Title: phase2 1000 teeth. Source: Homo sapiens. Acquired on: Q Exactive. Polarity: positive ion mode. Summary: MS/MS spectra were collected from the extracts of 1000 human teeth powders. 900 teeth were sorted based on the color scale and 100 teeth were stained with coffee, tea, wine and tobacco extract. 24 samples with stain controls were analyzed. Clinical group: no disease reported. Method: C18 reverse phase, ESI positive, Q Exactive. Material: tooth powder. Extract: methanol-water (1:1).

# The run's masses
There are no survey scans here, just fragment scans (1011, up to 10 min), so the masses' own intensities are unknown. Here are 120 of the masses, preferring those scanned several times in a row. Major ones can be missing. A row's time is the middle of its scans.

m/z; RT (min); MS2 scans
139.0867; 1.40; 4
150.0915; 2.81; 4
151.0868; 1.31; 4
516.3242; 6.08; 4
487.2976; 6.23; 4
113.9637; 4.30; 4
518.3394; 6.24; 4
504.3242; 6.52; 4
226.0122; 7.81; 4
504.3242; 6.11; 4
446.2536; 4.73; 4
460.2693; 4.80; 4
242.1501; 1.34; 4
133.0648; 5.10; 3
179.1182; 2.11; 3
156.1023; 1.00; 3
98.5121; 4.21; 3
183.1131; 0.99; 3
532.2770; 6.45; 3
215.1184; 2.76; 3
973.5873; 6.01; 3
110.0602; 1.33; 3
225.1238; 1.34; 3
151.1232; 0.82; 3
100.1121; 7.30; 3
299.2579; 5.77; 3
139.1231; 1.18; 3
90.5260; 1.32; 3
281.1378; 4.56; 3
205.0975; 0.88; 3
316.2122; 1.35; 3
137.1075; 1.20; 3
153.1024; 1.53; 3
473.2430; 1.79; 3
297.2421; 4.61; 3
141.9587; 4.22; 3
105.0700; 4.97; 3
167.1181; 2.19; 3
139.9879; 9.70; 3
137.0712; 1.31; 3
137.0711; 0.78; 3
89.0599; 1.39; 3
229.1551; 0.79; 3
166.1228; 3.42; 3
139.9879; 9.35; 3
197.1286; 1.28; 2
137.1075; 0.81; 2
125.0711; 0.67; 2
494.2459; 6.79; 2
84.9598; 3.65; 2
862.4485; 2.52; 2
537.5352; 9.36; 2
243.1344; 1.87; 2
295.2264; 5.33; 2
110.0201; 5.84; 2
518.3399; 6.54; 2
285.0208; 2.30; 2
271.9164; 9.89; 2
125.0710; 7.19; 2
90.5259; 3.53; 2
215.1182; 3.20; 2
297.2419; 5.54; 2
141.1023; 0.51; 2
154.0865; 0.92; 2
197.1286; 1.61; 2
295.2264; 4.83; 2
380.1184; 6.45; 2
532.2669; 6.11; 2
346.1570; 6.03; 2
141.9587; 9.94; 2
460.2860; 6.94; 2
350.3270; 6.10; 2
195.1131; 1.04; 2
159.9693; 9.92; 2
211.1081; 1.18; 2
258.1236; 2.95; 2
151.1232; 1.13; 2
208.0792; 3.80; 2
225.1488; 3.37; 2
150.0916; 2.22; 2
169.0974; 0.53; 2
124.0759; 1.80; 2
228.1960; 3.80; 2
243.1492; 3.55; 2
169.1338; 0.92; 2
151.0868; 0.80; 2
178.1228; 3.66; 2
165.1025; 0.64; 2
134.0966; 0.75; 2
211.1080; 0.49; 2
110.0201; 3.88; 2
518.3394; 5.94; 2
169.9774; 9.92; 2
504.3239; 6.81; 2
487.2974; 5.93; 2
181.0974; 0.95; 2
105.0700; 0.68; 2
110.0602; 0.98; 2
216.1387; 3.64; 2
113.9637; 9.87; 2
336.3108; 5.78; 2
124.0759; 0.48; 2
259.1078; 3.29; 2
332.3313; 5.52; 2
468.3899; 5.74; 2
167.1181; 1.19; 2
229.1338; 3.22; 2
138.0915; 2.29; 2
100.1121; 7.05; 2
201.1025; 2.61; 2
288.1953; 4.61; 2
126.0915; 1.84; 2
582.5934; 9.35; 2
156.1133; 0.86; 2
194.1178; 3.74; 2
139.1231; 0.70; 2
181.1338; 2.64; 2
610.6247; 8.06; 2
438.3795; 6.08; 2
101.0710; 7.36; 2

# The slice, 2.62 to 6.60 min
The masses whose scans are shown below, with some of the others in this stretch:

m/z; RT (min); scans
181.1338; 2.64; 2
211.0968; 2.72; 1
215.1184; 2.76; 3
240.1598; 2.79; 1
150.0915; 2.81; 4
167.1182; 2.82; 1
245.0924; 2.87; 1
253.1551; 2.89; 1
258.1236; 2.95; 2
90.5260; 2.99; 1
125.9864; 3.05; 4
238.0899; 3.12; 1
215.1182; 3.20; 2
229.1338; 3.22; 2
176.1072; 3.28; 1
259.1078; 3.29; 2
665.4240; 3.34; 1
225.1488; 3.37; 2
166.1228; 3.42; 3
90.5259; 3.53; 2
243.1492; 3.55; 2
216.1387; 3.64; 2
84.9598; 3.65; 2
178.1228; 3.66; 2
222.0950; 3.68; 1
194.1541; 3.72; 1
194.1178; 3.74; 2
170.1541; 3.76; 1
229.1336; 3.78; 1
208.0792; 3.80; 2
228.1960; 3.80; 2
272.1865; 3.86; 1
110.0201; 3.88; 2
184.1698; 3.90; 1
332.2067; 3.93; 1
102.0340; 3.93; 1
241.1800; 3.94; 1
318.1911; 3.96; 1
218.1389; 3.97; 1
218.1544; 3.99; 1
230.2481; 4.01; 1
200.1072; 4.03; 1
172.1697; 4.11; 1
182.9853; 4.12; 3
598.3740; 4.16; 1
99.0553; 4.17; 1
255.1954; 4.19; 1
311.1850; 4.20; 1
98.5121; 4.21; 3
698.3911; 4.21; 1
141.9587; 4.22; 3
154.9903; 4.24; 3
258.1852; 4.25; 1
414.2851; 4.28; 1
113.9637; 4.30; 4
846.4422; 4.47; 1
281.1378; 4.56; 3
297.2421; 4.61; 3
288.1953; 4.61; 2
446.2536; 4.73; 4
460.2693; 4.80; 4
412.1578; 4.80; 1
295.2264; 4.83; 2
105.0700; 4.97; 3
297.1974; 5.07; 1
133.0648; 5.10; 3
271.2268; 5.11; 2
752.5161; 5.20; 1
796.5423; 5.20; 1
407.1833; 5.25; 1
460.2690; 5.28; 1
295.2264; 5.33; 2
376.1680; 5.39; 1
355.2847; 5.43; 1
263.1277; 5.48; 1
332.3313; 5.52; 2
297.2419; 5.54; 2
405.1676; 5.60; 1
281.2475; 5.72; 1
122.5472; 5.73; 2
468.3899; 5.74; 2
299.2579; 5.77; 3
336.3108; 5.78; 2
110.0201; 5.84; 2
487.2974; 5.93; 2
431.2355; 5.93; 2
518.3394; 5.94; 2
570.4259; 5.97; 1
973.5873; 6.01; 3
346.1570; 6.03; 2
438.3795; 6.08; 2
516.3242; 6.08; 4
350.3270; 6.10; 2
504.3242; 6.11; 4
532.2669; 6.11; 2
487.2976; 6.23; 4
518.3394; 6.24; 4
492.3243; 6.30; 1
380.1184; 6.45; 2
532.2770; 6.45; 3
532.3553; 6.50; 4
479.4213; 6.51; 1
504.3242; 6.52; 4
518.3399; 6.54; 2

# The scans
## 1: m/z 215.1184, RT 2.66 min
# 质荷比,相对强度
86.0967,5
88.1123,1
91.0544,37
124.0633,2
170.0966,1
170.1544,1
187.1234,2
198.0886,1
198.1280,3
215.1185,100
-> Likely formula C13H14N2O ([M+H]+, ion C13H15N2O+). Estimated probability 0.74.
Peak formulas, by exact mass: m/z 91.0544 C7H7+ | m/z 187.1234 C12H15N2+ | m/z 215.1185 C13H15N2O+ (precursor)

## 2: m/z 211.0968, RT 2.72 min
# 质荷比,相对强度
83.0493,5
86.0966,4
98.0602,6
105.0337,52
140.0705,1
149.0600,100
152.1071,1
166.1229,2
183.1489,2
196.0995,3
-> Likely 2-(2-Hydroxyethoxy)ethyl benzoate, O=C(OCCOCCO)c1ccccc1 (C11H14O4, [M+H]+). Estimated probability 0.75.
Peak formulas, by exact mass: m/z 83.0493 C5H7O+ | m/z 105.0337 C7H5O+ benzoyl | m/z 149.0600 C9H9O2+ (*CCOC(=O)c1ccccc1)
Ranked candidates for C11H14O4 [M+H]+: 2-(2-Hydroxyethoxy)ethyl benzoate, O=C(OCCOCCO)c1ccccc1 0.75 | none of these 0.25

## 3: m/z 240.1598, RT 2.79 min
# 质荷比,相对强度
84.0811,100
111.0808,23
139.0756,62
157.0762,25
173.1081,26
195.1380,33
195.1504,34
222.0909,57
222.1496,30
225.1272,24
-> Losses from the precursor: H2O to 222.1496, CH3NO to 195.1380. Low-mass fragments fit 111.0808 C7H11O+, 84.0811 C5H10N+. Often a marker: 84.0811 (lysine or pipecolate immonium); isomers are possible.

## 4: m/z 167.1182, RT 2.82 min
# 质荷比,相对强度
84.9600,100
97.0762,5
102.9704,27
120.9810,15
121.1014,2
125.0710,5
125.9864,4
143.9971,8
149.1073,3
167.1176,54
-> Ion formula probably C9H15N2O+. A better scan would help confirm this. Much of the strong signal is not assigned to this ion.

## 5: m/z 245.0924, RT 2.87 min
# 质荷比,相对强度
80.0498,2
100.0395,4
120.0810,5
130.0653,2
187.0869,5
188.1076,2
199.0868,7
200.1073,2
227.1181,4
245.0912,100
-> Ion formula probably C13H13N2O3+. Estimated probability 0.81.
Peak formulas, by exact mass: m/z 80.0498 C5H6N+ | m/z 100.0395 C4H6NO2+ | m/z 120.0810 C8H10N+ | m/z 130.0653 C9H8N+ | m/z 187.0869 C11H11N2O+ | m/z 199.0868 C12H11N2O+ | m/z 245.0912 C13H13N2O3+ (precursor)

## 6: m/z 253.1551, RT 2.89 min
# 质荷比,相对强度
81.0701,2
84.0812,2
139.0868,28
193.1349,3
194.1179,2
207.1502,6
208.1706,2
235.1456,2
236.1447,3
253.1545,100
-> Ion formula C13H21N2O3+; adduct and structure open. Estimated probability 0.98.
Peak formulas, by exact mass: m/z 81.0701 C6H9+ | m/z 84.0812 C5H10N+ | m/z 139.0868 C7H11N2O+ | m/z 194.1179 C11H16NO2+ | m/z 207.1502 C12H19N2O+ | m/z 253.1545 C13H21N2O3+ (precursor)

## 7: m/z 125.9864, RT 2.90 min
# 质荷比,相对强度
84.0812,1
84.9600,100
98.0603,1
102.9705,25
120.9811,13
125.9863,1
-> Likely calcium adduct ion: CaC3H4NO2+. Estimated probability 0.65.

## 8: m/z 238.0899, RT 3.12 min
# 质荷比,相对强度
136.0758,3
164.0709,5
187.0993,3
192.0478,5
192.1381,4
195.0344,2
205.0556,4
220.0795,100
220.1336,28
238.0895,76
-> Ion formula probably C12H16NO2S+. Estimated probability 0.83.
Peak formulas, by exact mass: m/z 164.0709 C9H10NO2+ | m/z 192.0478 C10H10NOS+ | m/z 220.0795 C12H14NOS+ | m/z 238.0895 C12H16NO2S+ (precursor)

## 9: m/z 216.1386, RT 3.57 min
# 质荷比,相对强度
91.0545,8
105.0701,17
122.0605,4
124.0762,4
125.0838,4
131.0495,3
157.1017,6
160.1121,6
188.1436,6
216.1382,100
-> Likely formula C14H17NO ([M+H]+, ion C14H18NO+). Estimated probability 0.82.
Peak formulas, by exact mass: m/z 91.0545 C7H7+ | m/z 105.0701 C8H9+ | m/z 122.0605 C7H8NO+ | m/z 124.0762 C7H10NO+ | m/z 131.0495 C9H7O+ | m/z 157.1017 C12H13+ | m/z 160.1121 C11H14N+ | m/z 188.1436 C13H18N+ | m/z 216.1382 C14H18NO+ (precursor)

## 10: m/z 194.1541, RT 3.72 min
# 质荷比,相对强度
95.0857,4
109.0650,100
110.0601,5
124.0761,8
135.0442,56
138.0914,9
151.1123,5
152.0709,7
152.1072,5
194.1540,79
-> Ion formula C12H20NO+; adduct and structure open. Estimated probability 0.91.
Peak formulas, by exact mass: m/z 95.0857 C7H11+ | m/z 109.0650 C7H9O+ | m/z 110.0601 C6H8NO+ | m/z 124.0761 C7H10NO+ | m/z 138.0914 C8H12NO+ | m/z 151.1123 C10H15O+ | m/z 152.1072 C9H14NO+ | m/z 194.1540 C12H20NO+ (precursor)

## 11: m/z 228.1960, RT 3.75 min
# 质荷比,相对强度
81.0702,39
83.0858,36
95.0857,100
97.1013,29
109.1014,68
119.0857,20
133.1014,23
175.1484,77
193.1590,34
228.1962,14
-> Ion formula C13H26NO2+; adduct and structure open. Estimated probability 1.00.
Peak formulas, by exact mass: m/z 81.0702 C6H9+ | m/z 83.0858 C6H11+ | m/z 95.0857 C7H11+ | m/z 97.1013 C7H13+ | m/z 109.1014 C8H13+ | m/z 119.0857 C9H11+ | m/z 133.1014 C10H13+ | m/z 175.1484 C13H19+ | m/z 193.1590 C13H21O+ | m/z 228.1962 C13H26NO2+ (precursor)

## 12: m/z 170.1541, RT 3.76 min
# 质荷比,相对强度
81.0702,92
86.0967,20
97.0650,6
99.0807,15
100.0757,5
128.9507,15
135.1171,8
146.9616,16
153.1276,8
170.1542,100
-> Ion formula C10H20NO+; adduct and structure open. Estimated probability 0.99.
Peak formulas, by exact mass: m/z 81.0702 C6H9+ | m/z 86.0967 C5H12N+ | m/z 97.0650 C6H9O+ | m/z 99.0807 C6H11O+ | m/z 100.0757 C5H10NO+ | m/z 135.1171 C10H15+ | m/z 153.1276 C10H17O+ | m/z 170.1542 C10H20NO+ (precursor)

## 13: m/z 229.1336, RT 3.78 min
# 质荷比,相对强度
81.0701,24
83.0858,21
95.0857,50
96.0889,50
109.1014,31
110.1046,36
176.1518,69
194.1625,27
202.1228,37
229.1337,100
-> Ion formula probably C14H17N2O+. The call may need more than this one scan.

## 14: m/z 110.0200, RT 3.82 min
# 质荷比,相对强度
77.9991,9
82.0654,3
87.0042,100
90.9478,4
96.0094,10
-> Reads as inorganic or metal-containing ion. A better scan would help confirm this. Estimated probability 0.90.

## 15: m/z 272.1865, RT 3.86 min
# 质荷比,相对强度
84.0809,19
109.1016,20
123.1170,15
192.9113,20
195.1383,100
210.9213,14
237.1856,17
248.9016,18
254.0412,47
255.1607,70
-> Losses from the precursor: NH3 to 255.1607. Low-mass fragments fit 123.1170 C9H15+, 109.1016 C8H13+, 84.0809 C5H10N+. Often a marker: 84.0809 (lysine or pipecolate immonium); isomers are possible.

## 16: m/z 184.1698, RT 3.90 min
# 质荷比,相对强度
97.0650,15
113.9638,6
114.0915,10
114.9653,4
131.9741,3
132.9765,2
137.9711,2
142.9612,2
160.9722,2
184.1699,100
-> Likely formula C11H21NO ([M+H]+, ion C11H22NO+). Estimated probability 0.96.
Peak formulas, by exact mass: m/z 97.0650 C6H9O+ | m/z 114.0915 C6H12NO+ | m/z 184.1699 C11H22NO+ (precursor)

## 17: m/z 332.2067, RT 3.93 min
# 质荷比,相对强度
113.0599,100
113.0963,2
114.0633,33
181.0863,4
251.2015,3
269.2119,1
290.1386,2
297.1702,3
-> Ion formula probably C16H30NO6+. Estimated probability 0.52.
Peak formulas, by exact mass: m/z 113.0599 C6H9O2+

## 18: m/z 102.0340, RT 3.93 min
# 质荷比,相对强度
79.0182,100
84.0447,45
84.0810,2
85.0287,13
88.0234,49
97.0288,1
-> Ion formula probably C7H4N+. This ion alone may not settle the call. Much of the strong signal is not assigned to this ion.

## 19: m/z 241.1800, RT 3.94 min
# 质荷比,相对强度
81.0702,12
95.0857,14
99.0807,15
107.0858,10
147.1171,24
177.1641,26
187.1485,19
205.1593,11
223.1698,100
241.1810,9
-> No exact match. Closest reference: FA 18:2;O ([M+H]+ 297.2424), shifted by -56.0626 (-C4H8). 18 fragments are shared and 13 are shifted. Ion C14H25O3+, neutral C14H24O3. Probably C4H8 fewer (shorter chain); the site is not known. The scaffold is a hypothesis.
Peak formulas, by exact mass: m/z 81.0702 C6H9+ | m/z 95.0857 C7H11+ | m/z 99.0807 C6H11O+ | m/z 107.0858 C8H11+ | m/z 147.1171 C11H15+ | m/z 177.1641 C13H21+ | m/z 187.1485 C14H19+ | m/z 205.1593 C14H21O+ | m/z 223.1698 C14H23O2+ | m/z 241.1810 C14H25O3+ (precursor)

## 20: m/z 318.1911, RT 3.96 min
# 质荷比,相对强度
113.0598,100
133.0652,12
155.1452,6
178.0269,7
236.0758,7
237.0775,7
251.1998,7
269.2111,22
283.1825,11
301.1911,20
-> Low-mass fragments fit 113.0598 C6H9O2+. Formula candidates: C15H28NO6+ 0.13.

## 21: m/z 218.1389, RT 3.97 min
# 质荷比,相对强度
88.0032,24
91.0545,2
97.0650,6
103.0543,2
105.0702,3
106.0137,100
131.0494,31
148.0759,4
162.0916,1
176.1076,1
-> Ion formula C10H20NO4+; adduct and structure open. Estimated probability 0.99.
Peak formulas, by exact mass: m/z 88.0032 C2H2NO3+ | m/z 97.0650 C6H9O+ | m/z 106.0137 C2H4NO4+

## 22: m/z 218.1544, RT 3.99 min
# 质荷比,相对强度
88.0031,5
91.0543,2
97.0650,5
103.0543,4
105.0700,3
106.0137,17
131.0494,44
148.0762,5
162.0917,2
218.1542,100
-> Likely formula C14H19NO ([M+H]+, ion C14H20NO+). Estimated probability 0.98.
Peak formulas, by exact mass: m/z 91.0543 C7H7+ | m/z 97.0650 C6H9O+ | m/z 103.0543 C8H7+ | m/z 105.0700 C8H9+ | m/z 131.0494 C9H7O+ | m/z 148.0762 C9H10NO+ | m/z 162.0917 C10H12NO+ | m/z 218.1542 C14H20NO+ (precursor)
Ranked candidates for C14H19NO [M+H]+: N-(2-methylbutyl)-3-phenylprop-2-enamide, CCC(C)CNC(=O)C=Cc1ccccc1 0.11 | none of these 0.89

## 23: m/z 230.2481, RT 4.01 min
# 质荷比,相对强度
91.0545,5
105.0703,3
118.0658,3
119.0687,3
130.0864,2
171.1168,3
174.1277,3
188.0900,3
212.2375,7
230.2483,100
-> Likely formula C14H31NO ([M+H]+, ion C14H32NO+).

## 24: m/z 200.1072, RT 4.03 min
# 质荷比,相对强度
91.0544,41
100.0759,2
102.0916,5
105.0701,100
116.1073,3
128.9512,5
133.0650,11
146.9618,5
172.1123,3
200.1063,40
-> Ion formula C13H14NO+; adduct and structure open. Estimated probability 1.00.
Peak formulas, by exact mass: m/z 91.0544 C7H7+ | m/z 105.0701 C8H9+ | m/z 133.0650 C9H9O+ | m/z 200.1063 C13H14NO+ (precursor)

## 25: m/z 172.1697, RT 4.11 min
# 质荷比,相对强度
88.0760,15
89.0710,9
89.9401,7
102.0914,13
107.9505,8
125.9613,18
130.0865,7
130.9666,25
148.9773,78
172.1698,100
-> Likely formula C10H21NO ([M+H]+, ion C10H22NO+).

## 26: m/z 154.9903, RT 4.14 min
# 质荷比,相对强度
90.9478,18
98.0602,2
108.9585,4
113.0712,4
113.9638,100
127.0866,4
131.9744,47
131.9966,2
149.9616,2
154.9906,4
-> Reads as inorganic or metal-containing ion. Estimated probability 0.80.

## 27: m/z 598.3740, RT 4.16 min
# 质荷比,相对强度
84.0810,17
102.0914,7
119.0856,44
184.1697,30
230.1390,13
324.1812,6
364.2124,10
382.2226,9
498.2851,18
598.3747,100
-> Formula candidates: C35H52NO7+ 0.83. If C35H52NO7+: peaks explained: 498.2851 C29H40NO6+, 382.2226 C20H32NO6+, 364.2124 C20H30NO5+, 324.1812 C17H26NO5+, 230.1390 C11H20NO4+, 184.1697 C11H22NO+, 119.0856 C9H11+, 102.0914 C5H12NO+, 84.0810 C5H10N+.

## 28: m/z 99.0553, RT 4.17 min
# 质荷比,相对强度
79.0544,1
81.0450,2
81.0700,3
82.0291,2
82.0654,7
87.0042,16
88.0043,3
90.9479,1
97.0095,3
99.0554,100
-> Likely formula C4H6N2O ([M+H]+, ion C4H7N2O+).

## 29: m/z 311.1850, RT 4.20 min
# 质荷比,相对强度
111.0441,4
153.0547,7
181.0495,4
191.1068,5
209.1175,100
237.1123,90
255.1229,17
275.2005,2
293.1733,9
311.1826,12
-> Likely formula C17H26O5 ([M+H]+, ion C17H27O5+). Estimated probability 0.83.
Peak formulas, by exact mass: m/z 153.0547 C8H9O3+ | m/z 181.0495 C9H9O4+ | m/z 191.1068 C12H15O2+ | m/z 209.1175 C12H17O3+ | m/z 237.1123 C13H17O4+ | m/z 255.1229 C13H19O5+ | m/z 311.1826 C17H27O5+ (precursor)

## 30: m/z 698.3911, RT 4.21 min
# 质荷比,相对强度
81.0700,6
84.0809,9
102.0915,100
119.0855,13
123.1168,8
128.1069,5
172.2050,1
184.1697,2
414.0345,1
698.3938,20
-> Formula candidates: C39H56NO10+ 0.54. If C39H56NO10+: peaks explained: 128.1069 C7H14NO+, 123.1168 C9H15+, 119.0855 C9H11+, 102.0915 C5H12NO+, 84.0809 C5H10N+, 81.0700 C6H9+.

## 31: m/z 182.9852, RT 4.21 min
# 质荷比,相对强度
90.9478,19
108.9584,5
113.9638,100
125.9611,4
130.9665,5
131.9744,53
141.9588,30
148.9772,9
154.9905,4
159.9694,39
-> Likely iron adduct ion: FeC5H7N2O2+. Estimated probability 0.91.

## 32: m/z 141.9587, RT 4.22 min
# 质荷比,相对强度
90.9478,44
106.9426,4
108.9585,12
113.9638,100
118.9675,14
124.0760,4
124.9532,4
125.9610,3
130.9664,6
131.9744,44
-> Reads as inorganic or metal-containing ion. Estimated probability 0.80.

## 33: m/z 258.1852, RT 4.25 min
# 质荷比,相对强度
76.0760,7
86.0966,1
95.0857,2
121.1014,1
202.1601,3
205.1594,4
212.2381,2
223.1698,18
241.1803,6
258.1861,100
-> Low-mass fragments fit 121.1014 C9H13+, 95.0857 C7H11+, 86.0966 C5H12N+, 76.0760 C3H10NO+.

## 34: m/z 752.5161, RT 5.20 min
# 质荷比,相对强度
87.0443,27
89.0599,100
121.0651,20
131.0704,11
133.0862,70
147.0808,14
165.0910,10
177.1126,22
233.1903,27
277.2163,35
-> Likely formula C38H70O13 ([M+NH4]+, ion C38H74NO13+). Estimated probability 0.96.
Peak formulas, by exact mass: m/z 87.0443 C4H7O2+ | m/z 89.0599 C4H9O2+ | m/z 121.0651 C8H9O+ | m/z 131.0704 C6H11O3+ | m/z 133.0862 C6H13O3+ | m/z 147.0808 C10H11O+ | m/z 165.0910 C10H13O2+ | m/z 177.1126 C8H17O4+ | m/z 233.1903 C16H25O+ | m/z 277.2163 C18H29O2+
Ranked candidates for C38H70O13 [M+NH4]+: CC(C)(C)CC(C)(C)c1ccc(OCCOCCOCCOCCOCCOCCOCCOCCOCCOCCOCCOCCO)cc1 0.48 | CCCCCCCCc1ccc(OCCOCCOCCOCCOCCOCCOCCOCCOCCOCCOCCOCCO)cc1 0.12 | none of these 0.40

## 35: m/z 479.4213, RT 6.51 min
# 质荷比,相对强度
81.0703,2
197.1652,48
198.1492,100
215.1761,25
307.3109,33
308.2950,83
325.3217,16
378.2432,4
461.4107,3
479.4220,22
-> Likely formula C29H54N2O3 ([M+H]+, ion C29H55N2O3+). Estimated probability 0.96.
Peak formulas, by exact mass: m/z 197.1652 C11H21N2O+ | m/z 198.1492 C11H20NO2+ | m/z 215.1761 C11H23N2O2+ | m/z 307.3109 C20H39N2+ | m/z 308.2950 C20H38NO+ | m/z 325.3217 C20H41N2O+ | m/z 479.4220 C29H55N2O3+ (precursor)

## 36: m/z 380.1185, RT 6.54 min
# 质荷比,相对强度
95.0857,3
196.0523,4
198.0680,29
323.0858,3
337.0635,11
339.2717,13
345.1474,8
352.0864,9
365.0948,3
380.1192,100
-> Losses from the precursor: C2H4 to 352.0864. Low-mass fragments fit 95.0857 C7H11+.

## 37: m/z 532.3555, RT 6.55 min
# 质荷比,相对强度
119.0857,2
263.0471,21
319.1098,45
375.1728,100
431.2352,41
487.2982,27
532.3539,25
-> Ion formula probably C31H48NO6+. The selected precursor is its M+2 isotope peak.

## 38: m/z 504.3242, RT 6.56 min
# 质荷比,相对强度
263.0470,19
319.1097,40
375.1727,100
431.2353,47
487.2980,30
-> Tentatively CC(C)(C)c1cc2c(c(C(C)(C)C)c1)OP(=O)(O)Oc1c(cc(C(C)(C)C)cc1C(C)(C)C)C2 (C29H43O4P, [M+NH4]+). Estimated probability 0.63.
Peak formulas, by exact mass: m/z 263.0470 C13H12O4P+ | m/z 319.1097 C17H20O4P+ | m/z 375.1727 C21H28O4P+ | m/z 431.2353 C25H36O4P+ | m/z 487.2980 C29H44O4P+
Ranked candidates for C29H43O4P [M+NH4]+: CC(C)(C)c1cc2c(c(C(C)(C)C)c1)OP(=O)(O)Oc1c(cc(C(C)(C)C)cc1C(C)(C)C)C2 0.63 | none of these 0.37

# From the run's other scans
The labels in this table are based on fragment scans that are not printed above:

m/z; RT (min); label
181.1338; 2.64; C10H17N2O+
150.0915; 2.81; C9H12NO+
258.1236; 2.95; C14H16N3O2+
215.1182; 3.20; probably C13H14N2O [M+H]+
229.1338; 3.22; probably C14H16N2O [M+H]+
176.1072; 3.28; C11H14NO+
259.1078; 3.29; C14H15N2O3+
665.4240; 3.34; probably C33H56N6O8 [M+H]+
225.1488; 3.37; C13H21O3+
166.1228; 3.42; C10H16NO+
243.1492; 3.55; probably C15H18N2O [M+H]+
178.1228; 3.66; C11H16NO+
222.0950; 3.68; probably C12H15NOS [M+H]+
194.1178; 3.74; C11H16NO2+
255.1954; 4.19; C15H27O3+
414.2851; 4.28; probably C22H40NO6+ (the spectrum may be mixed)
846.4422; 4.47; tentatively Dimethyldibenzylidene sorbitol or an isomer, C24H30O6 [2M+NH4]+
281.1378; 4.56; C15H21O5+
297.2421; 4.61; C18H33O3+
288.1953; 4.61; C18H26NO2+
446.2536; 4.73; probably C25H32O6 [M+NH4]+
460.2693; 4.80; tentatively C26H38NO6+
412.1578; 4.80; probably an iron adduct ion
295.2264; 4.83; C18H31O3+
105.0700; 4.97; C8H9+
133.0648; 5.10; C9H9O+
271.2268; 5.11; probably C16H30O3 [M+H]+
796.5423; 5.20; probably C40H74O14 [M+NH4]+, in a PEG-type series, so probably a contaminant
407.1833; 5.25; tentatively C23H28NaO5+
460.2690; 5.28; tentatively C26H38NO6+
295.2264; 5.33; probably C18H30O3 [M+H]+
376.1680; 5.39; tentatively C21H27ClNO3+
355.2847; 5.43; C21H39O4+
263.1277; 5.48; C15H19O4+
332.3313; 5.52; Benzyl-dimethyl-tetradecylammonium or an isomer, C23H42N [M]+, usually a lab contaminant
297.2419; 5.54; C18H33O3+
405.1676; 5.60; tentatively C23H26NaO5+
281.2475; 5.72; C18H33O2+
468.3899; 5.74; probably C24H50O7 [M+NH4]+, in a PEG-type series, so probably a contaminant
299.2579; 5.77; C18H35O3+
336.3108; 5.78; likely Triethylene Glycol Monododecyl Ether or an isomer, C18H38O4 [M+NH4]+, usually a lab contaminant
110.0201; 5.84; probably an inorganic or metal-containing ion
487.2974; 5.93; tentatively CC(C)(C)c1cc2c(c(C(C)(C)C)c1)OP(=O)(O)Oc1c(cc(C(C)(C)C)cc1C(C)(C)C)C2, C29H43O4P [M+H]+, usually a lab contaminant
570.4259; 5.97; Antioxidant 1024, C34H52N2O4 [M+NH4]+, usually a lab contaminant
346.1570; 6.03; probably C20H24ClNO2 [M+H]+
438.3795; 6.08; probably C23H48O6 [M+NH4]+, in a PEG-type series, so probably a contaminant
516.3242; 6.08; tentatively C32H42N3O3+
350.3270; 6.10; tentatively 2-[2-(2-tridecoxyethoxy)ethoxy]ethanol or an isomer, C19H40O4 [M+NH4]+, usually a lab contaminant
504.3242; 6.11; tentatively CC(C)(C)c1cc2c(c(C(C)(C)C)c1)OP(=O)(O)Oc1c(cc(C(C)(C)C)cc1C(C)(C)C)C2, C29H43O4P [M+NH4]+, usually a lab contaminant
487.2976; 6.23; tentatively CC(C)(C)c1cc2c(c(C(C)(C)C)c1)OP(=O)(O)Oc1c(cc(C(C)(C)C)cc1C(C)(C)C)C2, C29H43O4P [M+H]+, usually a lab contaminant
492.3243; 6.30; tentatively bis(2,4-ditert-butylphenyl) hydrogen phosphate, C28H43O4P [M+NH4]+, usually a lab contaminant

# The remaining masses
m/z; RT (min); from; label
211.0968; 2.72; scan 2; likely 2-(2-Hydroxyethoxy)ethyl benzoate, C11H14O4 [M+H]+, usually a lab contaminant
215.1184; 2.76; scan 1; probably C13H14N2O [M+H]+
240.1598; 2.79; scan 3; unlabelled
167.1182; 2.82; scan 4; tentatively C9H15N2O+ (the spectrum may be mixed)
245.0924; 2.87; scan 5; tentatively C13H13N2O3+
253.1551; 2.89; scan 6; C13H21N2O3+
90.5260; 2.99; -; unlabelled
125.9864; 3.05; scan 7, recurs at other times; probably a calcium adduct ion (perhaps background, or a peak's tail)
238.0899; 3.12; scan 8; tentatively C12H16NO2S+
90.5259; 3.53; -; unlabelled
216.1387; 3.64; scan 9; probably C14H17NO [M+H]+
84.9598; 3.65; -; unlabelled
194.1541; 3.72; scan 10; C12H20NO+
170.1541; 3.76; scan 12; C10H20NO+
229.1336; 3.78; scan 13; tentatively C14H17N2O+
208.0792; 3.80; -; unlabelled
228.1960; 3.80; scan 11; C13H26NO2+
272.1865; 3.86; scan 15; unlabelled
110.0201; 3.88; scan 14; probably an inorganic or metal-containing ion
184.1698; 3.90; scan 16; probably C11H21NO [M+H]+
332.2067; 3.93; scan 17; tentatively C16H30NO6+
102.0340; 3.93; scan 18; tentatively C7H4N+ (the spectrum may be mixed)
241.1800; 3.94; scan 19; probably C14H24O3 [M+H]+
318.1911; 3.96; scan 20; unlabelled
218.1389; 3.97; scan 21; C10H20NO4+
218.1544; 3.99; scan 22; probably C14H19NO [M+H]+
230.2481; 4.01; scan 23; probably C14H31NO [M+H]+
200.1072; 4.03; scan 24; C13H14NO+
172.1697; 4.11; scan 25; probably C10H21NO [M+H]+
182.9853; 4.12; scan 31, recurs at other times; probably an iron adduct ion (perhaps background, or a peak's tail)
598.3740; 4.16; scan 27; unlabelled
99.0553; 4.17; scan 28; probably C4H6N2O [M+H]+
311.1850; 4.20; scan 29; probably C17H26O5 [M+H]+
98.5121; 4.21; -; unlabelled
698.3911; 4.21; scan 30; unlabelled
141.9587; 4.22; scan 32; probably an inorganic or metal-containing ion
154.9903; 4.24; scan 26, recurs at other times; probably an inorganic or metal-containing ion (perhaps background, or a peak's tail)
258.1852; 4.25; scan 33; unlabelled
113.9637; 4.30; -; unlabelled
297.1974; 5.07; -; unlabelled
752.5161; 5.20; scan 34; probably C38H70O13 [M+NH4]+, in a PEG-type series, so probably a contaminant
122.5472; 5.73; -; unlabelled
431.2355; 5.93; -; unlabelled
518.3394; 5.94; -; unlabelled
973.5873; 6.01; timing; probably [2M+H]+ of the molecule that gives 487.2974 (C29H43O4P), usually a lab contaminant
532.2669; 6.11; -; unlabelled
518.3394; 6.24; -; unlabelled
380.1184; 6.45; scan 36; unlabelled
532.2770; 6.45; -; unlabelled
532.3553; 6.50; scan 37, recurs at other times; perhaps an isotope peak of C31H48NO6+ (perhaps background, or a peak's tail)
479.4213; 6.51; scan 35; probably C29H54N2O3 [M+H]+
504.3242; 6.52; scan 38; tentatively CC(C)(C)c1cc2c(c(C(C)(C)C)c1)OP(=O)(O)Oc1c(cc(C(C)(C)C)cc1C(C)(C)C)C2, C29H43O4P [M+NH4]+, usually a lab contaminant
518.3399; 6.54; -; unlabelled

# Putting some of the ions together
- At 5.93 min, 2 masses probably come from one molecule, tentatively CC(C)(C)c1cc2c(c(C(C)(C)C)c1)OP(=O)(O)Oc1c(cc(C(C)(C)C)cc1C(C)(C)C)C2 (C29H43O4P), usually a lab contaminant: 487.2974 [M+H]+ and 973.5873 [2M+H]+.